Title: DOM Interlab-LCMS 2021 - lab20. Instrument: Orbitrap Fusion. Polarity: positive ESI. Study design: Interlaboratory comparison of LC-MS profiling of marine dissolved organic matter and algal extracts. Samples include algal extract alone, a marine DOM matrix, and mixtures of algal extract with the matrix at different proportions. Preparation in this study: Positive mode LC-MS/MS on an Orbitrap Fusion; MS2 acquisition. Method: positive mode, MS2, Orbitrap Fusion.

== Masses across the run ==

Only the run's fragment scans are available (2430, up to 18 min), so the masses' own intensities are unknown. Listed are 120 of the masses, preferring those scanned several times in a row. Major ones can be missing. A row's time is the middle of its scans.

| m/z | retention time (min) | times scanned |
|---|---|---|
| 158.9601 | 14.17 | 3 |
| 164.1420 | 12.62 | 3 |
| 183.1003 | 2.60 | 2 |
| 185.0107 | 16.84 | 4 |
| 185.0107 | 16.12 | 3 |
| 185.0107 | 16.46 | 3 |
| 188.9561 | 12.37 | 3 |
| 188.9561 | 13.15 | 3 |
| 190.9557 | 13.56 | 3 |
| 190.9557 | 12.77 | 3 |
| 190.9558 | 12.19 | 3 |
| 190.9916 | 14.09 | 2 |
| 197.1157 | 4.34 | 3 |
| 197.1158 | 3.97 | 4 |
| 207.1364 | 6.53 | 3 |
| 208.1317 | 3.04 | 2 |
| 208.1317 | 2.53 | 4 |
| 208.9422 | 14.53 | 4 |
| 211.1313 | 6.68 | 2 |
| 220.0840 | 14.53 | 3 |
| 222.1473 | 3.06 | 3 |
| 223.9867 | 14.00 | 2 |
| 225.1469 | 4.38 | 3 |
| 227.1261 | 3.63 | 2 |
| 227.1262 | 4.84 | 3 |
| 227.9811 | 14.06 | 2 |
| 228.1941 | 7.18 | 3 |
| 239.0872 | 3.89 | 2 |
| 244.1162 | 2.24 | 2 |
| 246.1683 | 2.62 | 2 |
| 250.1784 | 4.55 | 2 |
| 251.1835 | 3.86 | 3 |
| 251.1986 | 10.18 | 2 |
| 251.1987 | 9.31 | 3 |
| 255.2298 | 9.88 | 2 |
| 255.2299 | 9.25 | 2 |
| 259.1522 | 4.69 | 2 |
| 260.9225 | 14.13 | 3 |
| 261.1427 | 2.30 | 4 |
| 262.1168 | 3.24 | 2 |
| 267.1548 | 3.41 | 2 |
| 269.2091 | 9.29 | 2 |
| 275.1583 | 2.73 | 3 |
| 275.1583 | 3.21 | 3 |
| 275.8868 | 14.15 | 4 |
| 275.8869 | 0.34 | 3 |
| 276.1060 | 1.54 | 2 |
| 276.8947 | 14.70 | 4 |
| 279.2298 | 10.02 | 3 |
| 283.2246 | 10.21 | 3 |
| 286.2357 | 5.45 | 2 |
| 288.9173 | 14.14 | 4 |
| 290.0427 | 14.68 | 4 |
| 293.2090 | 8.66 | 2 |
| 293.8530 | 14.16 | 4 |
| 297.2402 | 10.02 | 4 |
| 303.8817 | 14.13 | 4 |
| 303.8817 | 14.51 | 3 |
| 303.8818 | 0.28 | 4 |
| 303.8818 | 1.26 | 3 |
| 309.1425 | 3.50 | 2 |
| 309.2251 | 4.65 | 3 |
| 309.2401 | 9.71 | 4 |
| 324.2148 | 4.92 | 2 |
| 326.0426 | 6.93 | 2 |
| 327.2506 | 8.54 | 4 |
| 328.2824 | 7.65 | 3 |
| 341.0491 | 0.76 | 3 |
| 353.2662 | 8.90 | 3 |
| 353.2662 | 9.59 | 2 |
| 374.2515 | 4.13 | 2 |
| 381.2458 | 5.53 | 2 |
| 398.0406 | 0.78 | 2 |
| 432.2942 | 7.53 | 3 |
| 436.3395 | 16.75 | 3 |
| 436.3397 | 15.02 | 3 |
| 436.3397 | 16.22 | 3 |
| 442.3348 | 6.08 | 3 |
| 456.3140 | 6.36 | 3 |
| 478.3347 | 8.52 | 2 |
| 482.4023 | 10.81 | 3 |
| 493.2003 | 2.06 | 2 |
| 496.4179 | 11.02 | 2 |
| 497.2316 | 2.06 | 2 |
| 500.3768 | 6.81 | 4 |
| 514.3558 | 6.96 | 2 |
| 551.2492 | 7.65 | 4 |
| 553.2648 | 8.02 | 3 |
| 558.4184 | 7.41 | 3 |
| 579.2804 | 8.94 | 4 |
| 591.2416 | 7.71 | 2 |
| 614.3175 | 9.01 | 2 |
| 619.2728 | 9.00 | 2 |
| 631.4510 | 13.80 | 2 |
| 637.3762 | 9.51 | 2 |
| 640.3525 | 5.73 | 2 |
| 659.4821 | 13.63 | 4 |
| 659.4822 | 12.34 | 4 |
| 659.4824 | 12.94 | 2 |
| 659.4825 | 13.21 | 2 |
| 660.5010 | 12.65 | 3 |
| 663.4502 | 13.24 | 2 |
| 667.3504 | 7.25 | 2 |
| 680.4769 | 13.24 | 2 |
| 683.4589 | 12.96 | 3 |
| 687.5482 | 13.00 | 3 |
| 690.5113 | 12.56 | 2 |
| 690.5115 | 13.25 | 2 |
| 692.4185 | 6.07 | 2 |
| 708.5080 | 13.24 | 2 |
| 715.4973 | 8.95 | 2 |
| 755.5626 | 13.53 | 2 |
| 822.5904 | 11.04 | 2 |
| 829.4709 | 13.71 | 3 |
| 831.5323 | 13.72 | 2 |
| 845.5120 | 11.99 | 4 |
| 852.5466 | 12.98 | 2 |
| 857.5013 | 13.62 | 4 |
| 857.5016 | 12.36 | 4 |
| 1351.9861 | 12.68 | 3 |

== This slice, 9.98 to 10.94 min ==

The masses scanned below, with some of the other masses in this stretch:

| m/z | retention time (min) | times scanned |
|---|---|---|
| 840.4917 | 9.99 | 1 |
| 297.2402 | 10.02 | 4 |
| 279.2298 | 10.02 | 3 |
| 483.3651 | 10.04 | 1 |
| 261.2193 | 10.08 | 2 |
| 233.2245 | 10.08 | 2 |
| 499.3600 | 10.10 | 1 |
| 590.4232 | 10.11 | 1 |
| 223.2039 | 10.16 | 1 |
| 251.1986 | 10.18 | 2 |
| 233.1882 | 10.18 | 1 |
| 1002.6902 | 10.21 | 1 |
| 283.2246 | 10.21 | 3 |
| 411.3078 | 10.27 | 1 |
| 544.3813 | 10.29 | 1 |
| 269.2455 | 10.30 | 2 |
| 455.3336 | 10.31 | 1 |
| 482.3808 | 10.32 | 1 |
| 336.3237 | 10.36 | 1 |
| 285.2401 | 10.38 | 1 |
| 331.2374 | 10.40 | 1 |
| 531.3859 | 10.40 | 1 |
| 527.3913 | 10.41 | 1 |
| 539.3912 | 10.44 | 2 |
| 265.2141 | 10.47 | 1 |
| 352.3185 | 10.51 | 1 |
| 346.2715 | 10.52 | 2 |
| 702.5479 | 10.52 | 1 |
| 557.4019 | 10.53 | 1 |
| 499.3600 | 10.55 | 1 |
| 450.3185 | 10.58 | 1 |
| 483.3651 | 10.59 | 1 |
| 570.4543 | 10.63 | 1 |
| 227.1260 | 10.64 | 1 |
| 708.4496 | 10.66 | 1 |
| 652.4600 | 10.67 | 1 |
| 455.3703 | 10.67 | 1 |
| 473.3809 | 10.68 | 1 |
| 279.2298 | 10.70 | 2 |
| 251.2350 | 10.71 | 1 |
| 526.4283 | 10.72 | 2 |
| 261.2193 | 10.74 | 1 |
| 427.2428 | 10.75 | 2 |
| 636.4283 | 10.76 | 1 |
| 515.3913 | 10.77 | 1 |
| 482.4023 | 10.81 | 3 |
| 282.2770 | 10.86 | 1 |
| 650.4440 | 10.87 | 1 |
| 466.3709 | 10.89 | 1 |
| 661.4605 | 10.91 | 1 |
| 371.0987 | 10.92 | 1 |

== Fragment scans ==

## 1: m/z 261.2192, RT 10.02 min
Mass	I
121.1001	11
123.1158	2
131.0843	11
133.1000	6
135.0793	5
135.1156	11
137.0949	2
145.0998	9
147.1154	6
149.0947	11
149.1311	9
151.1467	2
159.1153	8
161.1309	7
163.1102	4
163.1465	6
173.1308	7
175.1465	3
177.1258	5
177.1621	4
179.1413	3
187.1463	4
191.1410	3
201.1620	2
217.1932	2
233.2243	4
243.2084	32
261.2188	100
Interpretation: Composition C18H29O+; not identified further. (p = 1.00).
Fragment ions:
121.1001 = C9H13+
123.1158 = C9H15+
131.0843 = C10H11+
133.1000 = C10H13+
135.0793 = C9H11O+
135.1156 = C10H15+
137.0949 = C9H13O+
145.0998 = C11H13+
147.1154 = C11H15+
149.0947 = C10H13O+
149.1311 = C11H17+
151.1467 = C11H19+
159.1153 = C12H15+
161.1309 = C12H17+
163.1102 = C11H15O+ loss of C7H14
163.1465 = C12H19+ loss of C6H10O
173.1308 = C13H17+ loss of C5H12O
175.1465 = C13H19+ loss of C5H10O
177.1258 = C12H17O+ loss of C6H12
177.1621 = C13H21+ loss of C5H8O
179.1413 = C12H19O+ loss of C6H10
187.1463 = C14H19+ loss of C4H10O
191.1410 = C13H19O+ loss of C5H10
201.1620 = C15H21+ loss of C3H8O
217.1932 = C16H25+ loss of C2H4O
233.2243 = C17H29+ loss of CO
243.2084 = C18H27+ loss of H2O
261.2188 = C18H29O+ precursor

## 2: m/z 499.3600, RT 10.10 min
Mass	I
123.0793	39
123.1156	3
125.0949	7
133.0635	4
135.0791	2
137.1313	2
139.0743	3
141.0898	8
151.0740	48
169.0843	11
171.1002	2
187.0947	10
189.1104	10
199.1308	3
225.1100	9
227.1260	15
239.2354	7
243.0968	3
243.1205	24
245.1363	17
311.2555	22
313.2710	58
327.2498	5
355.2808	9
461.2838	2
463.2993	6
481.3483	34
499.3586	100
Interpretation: Formula only (level 4): C28H50O7, [M+H]+.
Fragment ions:
123.0793 = C8H11O+
123.1156 = C9H15+
125.0949 = C8H13O+
133.0635 = C9H9O+
137.1313 = C10H17+
139.0743 = C8H11O2+
141.0898 = C8H13O2+
151.0740 = C9H11O2+
169.0843 = C9H13O3+
171.1002 = C9H15O3+
187.0947 = C9H15O4+
189.1104 = C9H17O4+
199.1308 = C11H19O3+
225.1100 = C12H17O4+
227.1260 = C12H19O4+
239.2354 = C16H31O+
243.1205 = C12H19O5+
245.1363 = C12H21O5+
311.2555 = C19H35O3+
313.2710 = C19H37O3+
327.2498 = C19H35O4+
355.2808 = C21H39O4+
481.3483 = C28H49O6+ loss of H2O
499.3586 = C28H51O7+ precursor

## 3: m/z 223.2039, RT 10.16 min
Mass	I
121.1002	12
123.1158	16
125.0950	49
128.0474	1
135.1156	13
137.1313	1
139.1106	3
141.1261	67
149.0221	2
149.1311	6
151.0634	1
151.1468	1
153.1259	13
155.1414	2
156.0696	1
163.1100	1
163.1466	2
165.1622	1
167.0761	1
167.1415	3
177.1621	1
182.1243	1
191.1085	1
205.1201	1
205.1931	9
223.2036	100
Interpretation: Composition C15H27O+; not identified further. (p = 1.00).
Fragment ions:
121.1002 = C9H13+
123.1158 = C9H15+
125.0950 = C8H13O+ loss of C7H14
135.1156 = C10H15+ loss of C5H12O
139.1106 = C9H15O+ loss of C6H12
141.1261 = C9H17O+ loss of C6H10
149.1311 = C11H17+ loss of C4H10O
153.1259 = C10H17O+ loss of C5H10
167.1415 = C11H19O+ loss of C4H8
205.1931 = C15H25+ loss of H2O
223.2036 = C15H27O+ precursor

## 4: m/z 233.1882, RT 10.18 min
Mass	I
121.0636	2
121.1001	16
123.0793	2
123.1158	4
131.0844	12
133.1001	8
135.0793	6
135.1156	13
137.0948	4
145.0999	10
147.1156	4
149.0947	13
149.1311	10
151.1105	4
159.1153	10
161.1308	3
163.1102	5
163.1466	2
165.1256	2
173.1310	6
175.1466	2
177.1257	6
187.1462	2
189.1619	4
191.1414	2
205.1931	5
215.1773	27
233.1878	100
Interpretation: Composition C16H25O+; not identified further. (p = 1.00).
Fragment ions:
121.0636 = C8H9O+
121.1001 = C9H13+
123.0793 = C8H11O+
123.1158 = C9H15+
131.0844 = C10H11+
133.1001 = C10H13+
135.0793 = C9H11O+ loss of C7H14
135.1156 = C10H15+ loss of C6H10O
137.0948 = C9H13O+ loss of C7H12
145.0999 = C11H13+ loss of C5H12O
147.1156 = C11H15+ loss of C5H10O
149.0947 = C10H13O+ loss of C6H12
149.1311 = C11H17+ loss of C5H8O
151.1105 = C10H15O+ loss of C6H10
159.1153 = C12H15+ loss of C4H10O
161.1308 = C12H17+ loss of C4H8O
163.1102 = C11H15O+ loss of C5H10
163.1466 = C12H19+ loss of C4H6O
165.1256 = C11H17O+ loss of C5H8
173.1310 = C13H17+ loss of C3H8O
175.1466 = C13H19+ loss of C3H6O
177.1257 = C12H17O+ loss of C4H8
187.1462 = C14H19+ loss of C2H6O
189.1619 = C14H21+ loss of C2H4O
191.1414 = C13H19O+ loss of C3H6
205.1931 = C15H25+ loss of CO
215.1773 = C16H23+ loss of H2O
233.1878 = C16H25O+ precursor

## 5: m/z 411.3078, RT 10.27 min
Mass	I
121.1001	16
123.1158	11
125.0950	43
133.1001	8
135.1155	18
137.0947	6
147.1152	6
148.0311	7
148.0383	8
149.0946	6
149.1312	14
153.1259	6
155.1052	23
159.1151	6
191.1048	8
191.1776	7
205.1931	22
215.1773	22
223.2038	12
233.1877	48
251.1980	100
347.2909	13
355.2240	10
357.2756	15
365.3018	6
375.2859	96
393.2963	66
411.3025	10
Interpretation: Composition C24H43O5+; not identified further. (p = 0.98).
Fragment ions:
121.1001 = C9H13+
123.1158 = C9H15+
125.0950 = C8H13O+
133.1001 = C10H13+
135.1155 = C10H15+
137.0947 = C9H13O+
147.1152 = C11H15+
149.0946 = C10H13O+
149.1312 = C11H17+
153.1259 = C10H17O+
155.1052 = C9H15O2+
159.1151 = C12H15+
191.1048 = C12H15O2+
191.1776 = C14H23+
205.1931 = C15H25+
215.1773 = C16H23+
223.2038 = C15H27O+
233.1877 = C16H25O+
251.1980 = C16H27O2+
347.2909 = C23H39O2+ loss of CH2O2 + H2O
357.2756 = C24H37O2+ loss of 3 H2O
365.3018 = C23H41O3+ loss of CH2O2
375.2859 = C24H39O3+ loss of 2 H2O
393.2963 = C24H41O4+ loss of H2O
411.3025 = C24H43O5+ precursor

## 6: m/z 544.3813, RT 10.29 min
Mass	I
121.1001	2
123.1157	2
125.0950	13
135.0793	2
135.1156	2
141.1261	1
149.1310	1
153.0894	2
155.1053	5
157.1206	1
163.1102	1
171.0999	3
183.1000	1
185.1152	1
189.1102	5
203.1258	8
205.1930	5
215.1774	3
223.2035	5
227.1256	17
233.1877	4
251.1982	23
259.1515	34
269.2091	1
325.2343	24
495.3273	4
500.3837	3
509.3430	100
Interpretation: Ion C29H54NO8+, likely [M+NH4]+ of C29H50O8; structure open. (p = 0.95).
Fragment ions:
125.0950 = C8H13O+
155.1053 = C9H15O2+
189.1102 = C9H17O4+
203.1258 = C10H19O4+
205.1930 = C15H25+
223.2035 = C15H27O+
227.1256 = C12H19O4+
233.1877 = C16H25O+
251.1982 = C16H27O2+
259.1515 = C13H23O5+
325.2343 = C19H33O4+
509.3430 = C29H49O7+ loss of H2O + NH3

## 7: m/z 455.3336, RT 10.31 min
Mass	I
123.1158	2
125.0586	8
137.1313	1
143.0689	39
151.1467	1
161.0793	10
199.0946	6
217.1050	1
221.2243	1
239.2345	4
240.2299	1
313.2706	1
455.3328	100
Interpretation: Formula only (level 4): ion C26H47O6+; adduct uncertain.
Fragment ions:
123.1158 = C9H15+
125.0586 = C7H9O2+
143.0689 = C7H11O3+
161.0793 = C7H13O4+
199.0946 = C10H15O4+
239.2345 = C16H31O+
455.3328 = C26H47O6+ precursor

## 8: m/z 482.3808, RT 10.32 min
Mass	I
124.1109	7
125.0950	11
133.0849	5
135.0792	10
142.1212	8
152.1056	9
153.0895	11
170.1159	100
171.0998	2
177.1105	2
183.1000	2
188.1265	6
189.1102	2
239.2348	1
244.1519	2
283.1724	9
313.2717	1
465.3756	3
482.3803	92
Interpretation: Level 4: C28H52NO5+.
Fragment ions:
124.1109 = C8H14N+
125.0950 = C8H13O+
135.0792 = C9H11O+
142.1212 = C8H16NO+
152.1056 = C9H14NO+
153.0895 = C9H13O2+
170.1159 = C9H16NO2+
188.1265 = C9H18NO3+
482.3803 = C28H52NO5+ precursor

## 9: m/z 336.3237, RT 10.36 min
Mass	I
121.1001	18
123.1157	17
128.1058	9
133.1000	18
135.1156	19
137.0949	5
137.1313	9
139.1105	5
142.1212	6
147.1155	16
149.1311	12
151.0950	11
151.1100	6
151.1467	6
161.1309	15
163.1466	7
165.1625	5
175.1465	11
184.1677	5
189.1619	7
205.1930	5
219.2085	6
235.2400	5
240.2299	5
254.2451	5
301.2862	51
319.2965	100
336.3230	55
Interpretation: Composition C22H42NO+; not identified further. (p = 0.98).
Fragment ions:
121.1001 = C9H13+
123.1157 = C9H15+
128.1058 = C7H14NO+
133.1000 = C10H13+
135.1156 = C10H15+
137.0949 = C9H13O+
137.1313 = C10H17+
139.1105 = C9H15O+
142.1212 = C8H16NO+
147.1155 = C11H15+
149.1311 = C11H17+
151.1100 = C10H15O+
151.1467 = C11H19+
161.1309 = C12H17+
163.1466 = C12H19+
165.1625 = C12H21+
175.1465 = C13H19+
184.1677 = C11H22NO+
205.1930 = C15H25+
219.2085 = C16H27+
235.2400 = C17H31+
240.2299 = C15H30NO+ loss of C7H12
254.2451 = C16H32NO+ loss of C6H10
301.2862 = C22H37+ loss of H2O + NH3
319.2965 = C22H39O+ loss of NH3
336.3230 = C22H42NO+ precursor

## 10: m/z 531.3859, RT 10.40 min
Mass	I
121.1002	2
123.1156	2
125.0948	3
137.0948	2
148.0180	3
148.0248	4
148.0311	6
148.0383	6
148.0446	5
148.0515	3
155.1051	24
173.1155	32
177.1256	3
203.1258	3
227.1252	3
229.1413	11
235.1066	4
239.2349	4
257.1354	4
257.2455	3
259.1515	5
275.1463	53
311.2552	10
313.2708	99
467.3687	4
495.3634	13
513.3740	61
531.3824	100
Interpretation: Formula C29H54O8 ([M+H]+), rings plus double bonds: 3. No structure assigned.
Fragment ions:
155.1051 = C9H15O2+
173.1155 = C9H17O3+
229.1413 = C12H21O4+
239.2349 = C16H31O+
257.1354 = C13H21O5+
259.1515 = C13H23O5+
275.1463 = C13H23O6+
311.2552 = C19H35O3+
313.2708 = C19H37O3+
467.3687 = C28H51O5+ loss of CH2O2 + H2O
495.3634 = C29H51O6+ loss of 2 H2O
513.3740 = C29H53O7+ loss of H2O
531.3824 = C29H55O8+ precursor

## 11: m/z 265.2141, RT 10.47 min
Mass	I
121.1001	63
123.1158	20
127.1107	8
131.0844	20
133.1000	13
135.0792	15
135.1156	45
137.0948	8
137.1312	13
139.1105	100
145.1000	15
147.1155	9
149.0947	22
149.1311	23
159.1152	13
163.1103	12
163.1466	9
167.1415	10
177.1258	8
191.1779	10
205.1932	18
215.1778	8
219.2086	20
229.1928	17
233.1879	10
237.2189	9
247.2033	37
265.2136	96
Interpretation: Composition C17H29O2+; not identified further. (p = 1.00).
Fragment ions:
121.1001 = C9H13+
123.1158 = C9H15+
127.1107 = C8H15O+
131.0844 = C10H11+
133.1000 = C10H13+
135.0792 = C9H11O+
135.1156 = C10H15+
137.0948 = C9H13O+
137.1312 = C10H17+
139.1105 = C9H15O+
145.1000 = C11H13+
147.1155 = C11H15+
149.0947 = C10H13O+
149.1311 = C11H17+
163.1103 = C11H15O+
163.1466 = C12H19+
167.1415 = C11H19O+ loss of C6H10O
177.1258 = C12H17O+ loss of C5H12O
191.1779 = C14H23+ loss of C3H6O2
205.1932 = C15H25+ loss of C2H4O2
215.1778 = C16H23+
219.2086 = C16H27+ loss of CH2O2
229.1928 = C17H25+ loss of 2 H2O
233.1879 = C16H25O+ loss of CH4O
237.2189 = C16H29O+ loss of CO
247.2033 = C17H27O+ loss of H2O
265.2136 = C17H29O2+ precursor

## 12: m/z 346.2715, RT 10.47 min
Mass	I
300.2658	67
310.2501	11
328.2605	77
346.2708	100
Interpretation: Composition C22H36NO2+; not identified further. (p = 1.00).
Fragment ions:
300.2658 = C21H34N+ loss of CH2O2
310.2501 = C22H32N+ loss of 2 H2O
328.2605 = C22H34NO+ loss of H2O
346.2708 = C22H36NO2+ precursor

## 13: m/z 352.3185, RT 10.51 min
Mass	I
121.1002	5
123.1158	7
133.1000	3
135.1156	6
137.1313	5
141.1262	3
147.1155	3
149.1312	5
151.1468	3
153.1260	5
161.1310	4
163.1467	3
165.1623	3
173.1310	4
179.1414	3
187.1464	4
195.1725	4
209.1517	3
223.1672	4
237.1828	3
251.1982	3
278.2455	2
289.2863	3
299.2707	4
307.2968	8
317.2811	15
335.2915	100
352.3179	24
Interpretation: Composition C22H42NO2+; not identified further. (p = 0.99).
Fragment ions:
121.1002 = C9H13+
123.1158 = C9H15+
135.1156 = C10H15+
137.1313 = C10H17+
149.1312 = C11H17+
153.1260 = C10H17O+
161.1310 = C12H17+
307.2968 = C21H39O+ loss of CH3NO
317.2811 = C22H37O+ loss of H2O + NH3
335.2915 = C22H39O2+ loss of NH3
352.3179 = C22H42NO2+ precursor

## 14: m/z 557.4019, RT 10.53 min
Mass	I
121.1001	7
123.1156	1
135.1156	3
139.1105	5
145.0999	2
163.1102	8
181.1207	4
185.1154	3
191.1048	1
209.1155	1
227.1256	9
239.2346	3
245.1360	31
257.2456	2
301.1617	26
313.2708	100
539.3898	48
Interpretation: Ion C31H57O8+, likely [M+H]+ of C31H56O8; structure open. (p = 0.99).
Fragment ions:
121.1001 = C9H13+
139.1105 = C9H15O+
163.1102 = C11H15O+
181.1207 = C11H17O2+
227.1256 = C12H19O4+
245.1360 = C12H21O5+
301.1617 = C15H25O6+
313.2708 = C19H37O3+
539.3898 = C31H55O7+ loss of H2O

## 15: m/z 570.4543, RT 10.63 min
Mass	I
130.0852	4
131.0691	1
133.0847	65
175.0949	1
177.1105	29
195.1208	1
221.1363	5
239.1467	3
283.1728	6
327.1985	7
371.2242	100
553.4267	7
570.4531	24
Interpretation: Ion C29H64NO9+, likely [M+NH4]+ of C29H60O9; structure open. (p = 0.94).
Fragment ions:
133.0847 = C6H13O3+
177.1105 = C8H17O4+
221.1363 = C10H21O5+
283.1728 = C12H27O7+
327.1985 = C14H31O8+
371.2242 = C16H35O9+
553.4267 = C29H61O9+ loss of NH3
570.4531 = C29H64NO9+ precursor
Ranked candidates for C29H60O9 [M+NH4]+:
CCCCCCCCCCCC(C)OCCOCCOCCOCCOCCOCCOCCOCCO 23%
CCCCCCCCCCCCCOCCOCCOCCOCCOCCOCCOCCOCCO 6%
CCCCCCC(CCCCCC)OCCOCCOCCOCCOCCOCCOCCOCCO (in silico) 3%
something else 68%

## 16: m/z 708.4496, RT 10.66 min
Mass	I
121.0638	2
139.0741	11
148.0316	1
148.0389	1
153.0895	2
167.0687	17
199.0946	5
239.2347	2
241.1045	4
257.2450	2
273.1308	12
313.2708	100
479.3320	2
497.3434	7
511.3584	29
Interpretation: Ion C35H66NO13+, likely [M+NH4]+ of C35H62O13; structure open. (p = 0.96).
Fragment ions:
139.0741 = C8H11O2+
167.0687 = C9H11O3+
199.0946 = C10H15O4+
241.1045 = C12H17O5+
273.1308 = C13H21O6+
313.2708 = C19H37O3+
497.3434 = C28H49O7+
511.3584 = C29H51O7+

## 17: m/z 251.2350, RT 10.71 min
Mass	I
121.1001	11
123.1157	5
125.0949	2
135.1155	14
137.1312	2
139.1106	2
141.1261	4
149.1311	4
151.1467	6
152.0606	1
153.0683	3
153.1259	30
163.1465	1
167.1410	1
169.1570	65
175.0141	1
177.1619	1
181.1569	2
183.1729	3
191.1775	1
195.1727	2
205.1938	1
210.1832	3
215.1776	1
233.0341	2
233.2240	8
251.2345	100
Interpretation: Composition C17H31O+; not identified further. (p = 1.00).
Fragment ions:
121.1001 = C9H13+
123.1157 = C9H15+
135.1155 = C10H15+
141.1261 = C9H17O+
149.1311 = C11H17+
151.1467 = C11H19+
153.1259 = C10H17O+ loss of C7H14
169.1570 = C11H21O+ loss of C6H10
183.1729 = C12H23O+ loss of C5H8
233.2240 = C17H29+ loss of H2O
251.2345 = C17H31O+ precursor

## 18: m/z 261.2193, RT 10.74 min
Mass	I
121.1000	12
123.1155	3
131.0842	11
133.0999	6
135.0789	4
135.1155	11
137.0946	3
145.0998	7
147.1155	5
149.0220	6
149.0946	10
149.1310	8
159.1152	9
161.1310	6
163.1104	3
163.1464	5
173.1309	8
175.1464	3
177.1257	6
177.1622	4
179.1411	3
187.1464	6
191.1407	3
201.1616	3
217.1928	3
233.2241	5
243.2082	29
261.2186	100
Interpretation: Composition C18H29O+; not identified further. May be an in-source fragment. (p = 1.00).
Fragment ions:
121.1000 = C9H13+
123.1155 = C9H15+
131.0842 = C10H11+
133.0999 = C10H13+
135.0789 = C9H11O+
135.1155 = C10H15+
137.0946 = C9H13O+
145.0998 = C11H13+
147.1155 = C11H15+
149.0946 = C10H13O+
149.1310 = C11H17+
159.1152 = C12H15+
161.1310 = C12H17+
163.1104 = C11H15O+ loss of C7H14
163.1464 = C12H19+ loss of C6H10O
173.1309 = C13H17+ loss of C5H12O
175.1464 = C13H19+ loss of C5H10O
177.1257 = C12H17O+ loss of C6H12
177.1622 = C13H21+ loss of C5H8O
179.1411 = C12H19O+ loss of C6H10
187.1464 = C14H19+ loss of C4H10O
191.1407 = C13H19O+ loss of C5H10
201.1616 = C15H21+ loss of C3H8O
217.1928 = C16H25+ loss of C2H4O
233.2241 = C17H29+ loss of CO
243.2082 = C18H27+ loss of H2O
261.2186 = C18H29O+ precursor

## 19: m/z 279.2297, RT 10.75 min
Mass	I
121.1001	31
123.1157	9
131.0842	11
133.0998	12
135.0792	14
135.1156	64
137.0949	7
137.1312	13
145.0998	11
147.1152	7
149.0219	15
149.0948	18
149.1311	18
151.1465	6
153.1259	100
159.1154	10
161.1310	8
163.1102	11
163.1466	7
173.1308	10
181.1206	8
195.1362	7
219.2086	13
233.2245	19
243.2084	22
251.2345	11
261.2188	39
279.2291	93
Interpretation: Composition C18H31O2+; not identified further. May be an in-source fragment. (p = 1.00).
Fragment ions:
121.1001 = C9H13+
123.1157 = C9H15+
131.0842 = C10H11+
133.0998 = C10H13+
135.0792 = C9H11O+
135.1156 = C10H15+
137.0949 = C9H13O+
137.1312 = C10H17+
145.0998 = C11H13+
147.1152 = C11H15+
149.0948 = C10H13O+
149.1311 = C11H17+
151.1465 = C11H19+
153.1259 = C10H17O+
161.1310 = C12H17+
163.1102 = C11H15O+
163.1466 = C12H19+
181.1206 = C11H17O2+ loss of C7H14
195.1362 = C12H19O2+ loss of C6H12
219.2086 = C16H27+ loss of C2H4O2
233.2245 = C17H29+ loss of CH2O2
243.2084 = C18H27+ loss of 2 H2O
251.2345 = C17H31O+ loss of CO
261.2188 = C18H29O+ loss of H2O
279.2291 = C18H31O2+ precursor

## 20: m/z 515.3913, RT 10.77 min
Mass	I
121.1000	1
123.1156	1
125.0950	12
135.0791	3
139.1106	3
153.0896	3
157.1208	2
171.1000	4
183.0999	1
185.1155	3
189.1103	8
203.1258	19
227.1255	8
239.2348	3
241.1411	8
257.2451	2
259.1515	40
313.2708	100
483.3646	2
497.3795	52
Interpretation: Ion C29H55O7+, likely [M+H]+ of C29H54O7; structure open. (p = 0.99).
Fragment ions:
125.0950 = C8H13O+
189.1103 = C9H17O4+
203.1258 = C10H19O4+
227.1255 = C12H19O4+
241.1411 = C13H21O4+
259.1515 = C13H23O5+
313.2708 = C19H37O3+
497.3795 = C29H53O6+ loss of H2O
Ranked candidates for C29H54O7 [M+H]+:
CCCCCCCCCCCCCCCC(=O)OCC(CO)OC(=O)CCCCCCCC(=O)OC (in silico) 9%
CCCCCCCCCCCCCCCC(=O)OC(CO)COC(=O)CCCCCCCC(=O)OC (in silico) 7%
something else 84%

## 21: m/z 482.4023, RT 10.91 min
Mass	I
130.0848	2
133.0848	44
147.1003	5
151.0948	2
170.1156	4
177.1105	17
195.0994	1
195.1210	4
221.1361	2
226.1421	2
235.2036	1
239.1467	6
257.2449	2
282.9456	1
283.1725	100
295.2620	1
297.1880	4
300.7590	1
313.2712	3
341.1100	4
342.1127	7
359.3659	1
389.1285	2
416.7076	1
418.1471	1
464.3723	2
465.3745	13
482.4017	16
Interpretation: Ion C25H56NO7+, likely [M+NH4]+ of C25H52O7; structure open. (p = 0.86).
Fragment ions:
147.1003 = C7H15O3+
170.1156 = C9H16NO2+
195.1210 = C8H19O5+
239.1467 = C10H23O6+
283.1725 = C12H27O7+
297.1880 = C13H29O7+
465.3745 = C25H53O7+ loss of NH3
482.4017 = C25H56NO7+ precursor
Ranked candidates for C25H52O7 [M+NH4]+:
CCCCCCCCCCCCCOCCOCCOCCOCCOCCOCCO 15%
CCCCCCCCCCCC(C)OCCOCCOCCOCCOCCOCCO (in silico) 8%
something else 77%

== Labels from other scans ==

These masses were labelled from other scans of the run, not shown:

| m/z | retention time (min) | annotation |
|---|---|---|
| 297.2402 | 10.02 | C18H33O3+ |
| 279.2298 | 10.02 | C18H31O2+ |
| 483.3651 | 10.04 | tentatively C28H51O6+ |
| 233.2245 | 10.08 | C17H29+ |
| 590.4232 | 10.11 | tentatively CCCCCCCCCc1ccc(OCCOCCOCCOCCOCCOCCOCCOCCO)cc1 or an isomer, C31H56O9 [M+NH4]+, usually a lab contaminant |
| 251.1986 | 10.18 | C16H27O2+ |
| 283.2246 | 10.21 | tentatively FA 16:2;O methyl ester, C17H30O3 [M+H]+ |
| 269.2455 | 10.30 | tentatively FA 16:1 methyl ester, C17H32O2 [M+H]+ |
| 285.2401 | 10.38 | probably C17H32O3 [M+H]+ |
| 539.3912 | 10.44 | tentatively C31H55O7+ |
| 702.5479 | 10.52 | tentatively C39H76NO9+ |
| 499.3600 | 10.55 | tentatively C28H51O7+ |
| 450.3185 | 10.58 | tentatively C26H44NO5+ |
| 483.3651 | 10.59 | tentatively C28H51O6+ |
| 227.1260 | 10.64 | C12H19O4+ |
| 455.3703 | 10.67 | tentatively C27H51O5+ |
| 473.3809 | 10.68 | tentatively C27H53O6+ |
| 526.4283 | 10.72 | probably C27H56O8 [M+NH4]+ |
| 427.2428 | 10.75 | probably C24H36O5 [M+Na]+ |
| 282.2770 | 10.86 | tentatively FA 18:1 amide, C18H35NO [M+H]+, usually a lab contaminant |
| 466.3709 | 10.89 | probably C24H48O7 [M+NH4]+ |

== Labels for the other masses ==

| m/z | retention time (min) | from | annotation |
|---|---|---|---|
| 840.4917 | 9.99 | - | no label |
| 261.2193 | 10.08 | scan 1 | C18H29O+ |
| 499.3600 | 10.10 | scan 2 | probably C28H50O7 [M+H]+ |
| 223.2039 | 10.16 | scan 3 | C15H27O+ |
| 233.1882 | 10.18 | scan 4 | C16H25O+ |
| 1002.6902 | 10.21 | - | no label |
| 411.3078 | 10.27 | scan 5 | C24H43O5+ |
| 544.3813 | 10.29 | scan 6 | probably C29H50O8 [M+NH4]+ |
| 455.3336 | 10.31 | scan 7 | C26H47O6+ |
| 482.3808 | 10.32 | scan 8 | C28H52NO5+ |
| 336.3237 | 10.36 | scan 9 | C22H42NO+ |
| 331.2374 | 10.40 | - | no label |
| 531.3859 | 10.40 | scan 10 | probably C29H54O8 [M+H]+ |
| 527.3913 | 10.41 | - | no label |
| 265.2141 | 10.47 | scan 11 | C17H29O2+ |
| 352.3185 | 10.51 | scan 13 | C22H42NO2+ |
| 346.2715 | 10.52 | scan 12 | C22H36NO2+ |
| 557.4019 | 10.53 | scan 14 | probably C31H56O8 [M+H]+ |
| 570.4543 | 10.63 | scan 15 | probably C29H60O9 [M+NH4]+ |
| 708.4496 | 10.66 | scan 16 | probably C35H62O13 [M+NH4]+ |
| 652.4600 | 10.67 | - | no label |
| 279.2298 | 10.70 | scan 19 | C18H31O2+ |
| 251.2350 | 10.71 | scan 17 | C17H31O+ |
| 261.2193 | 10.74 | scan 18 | C18H29O+ |
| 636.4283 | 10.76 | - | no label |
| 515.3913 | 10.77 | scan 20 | probably C29H54O7 [M+H]+ |
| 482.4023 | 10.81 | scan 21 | probably C25H52O7 [M+NH4]+ |
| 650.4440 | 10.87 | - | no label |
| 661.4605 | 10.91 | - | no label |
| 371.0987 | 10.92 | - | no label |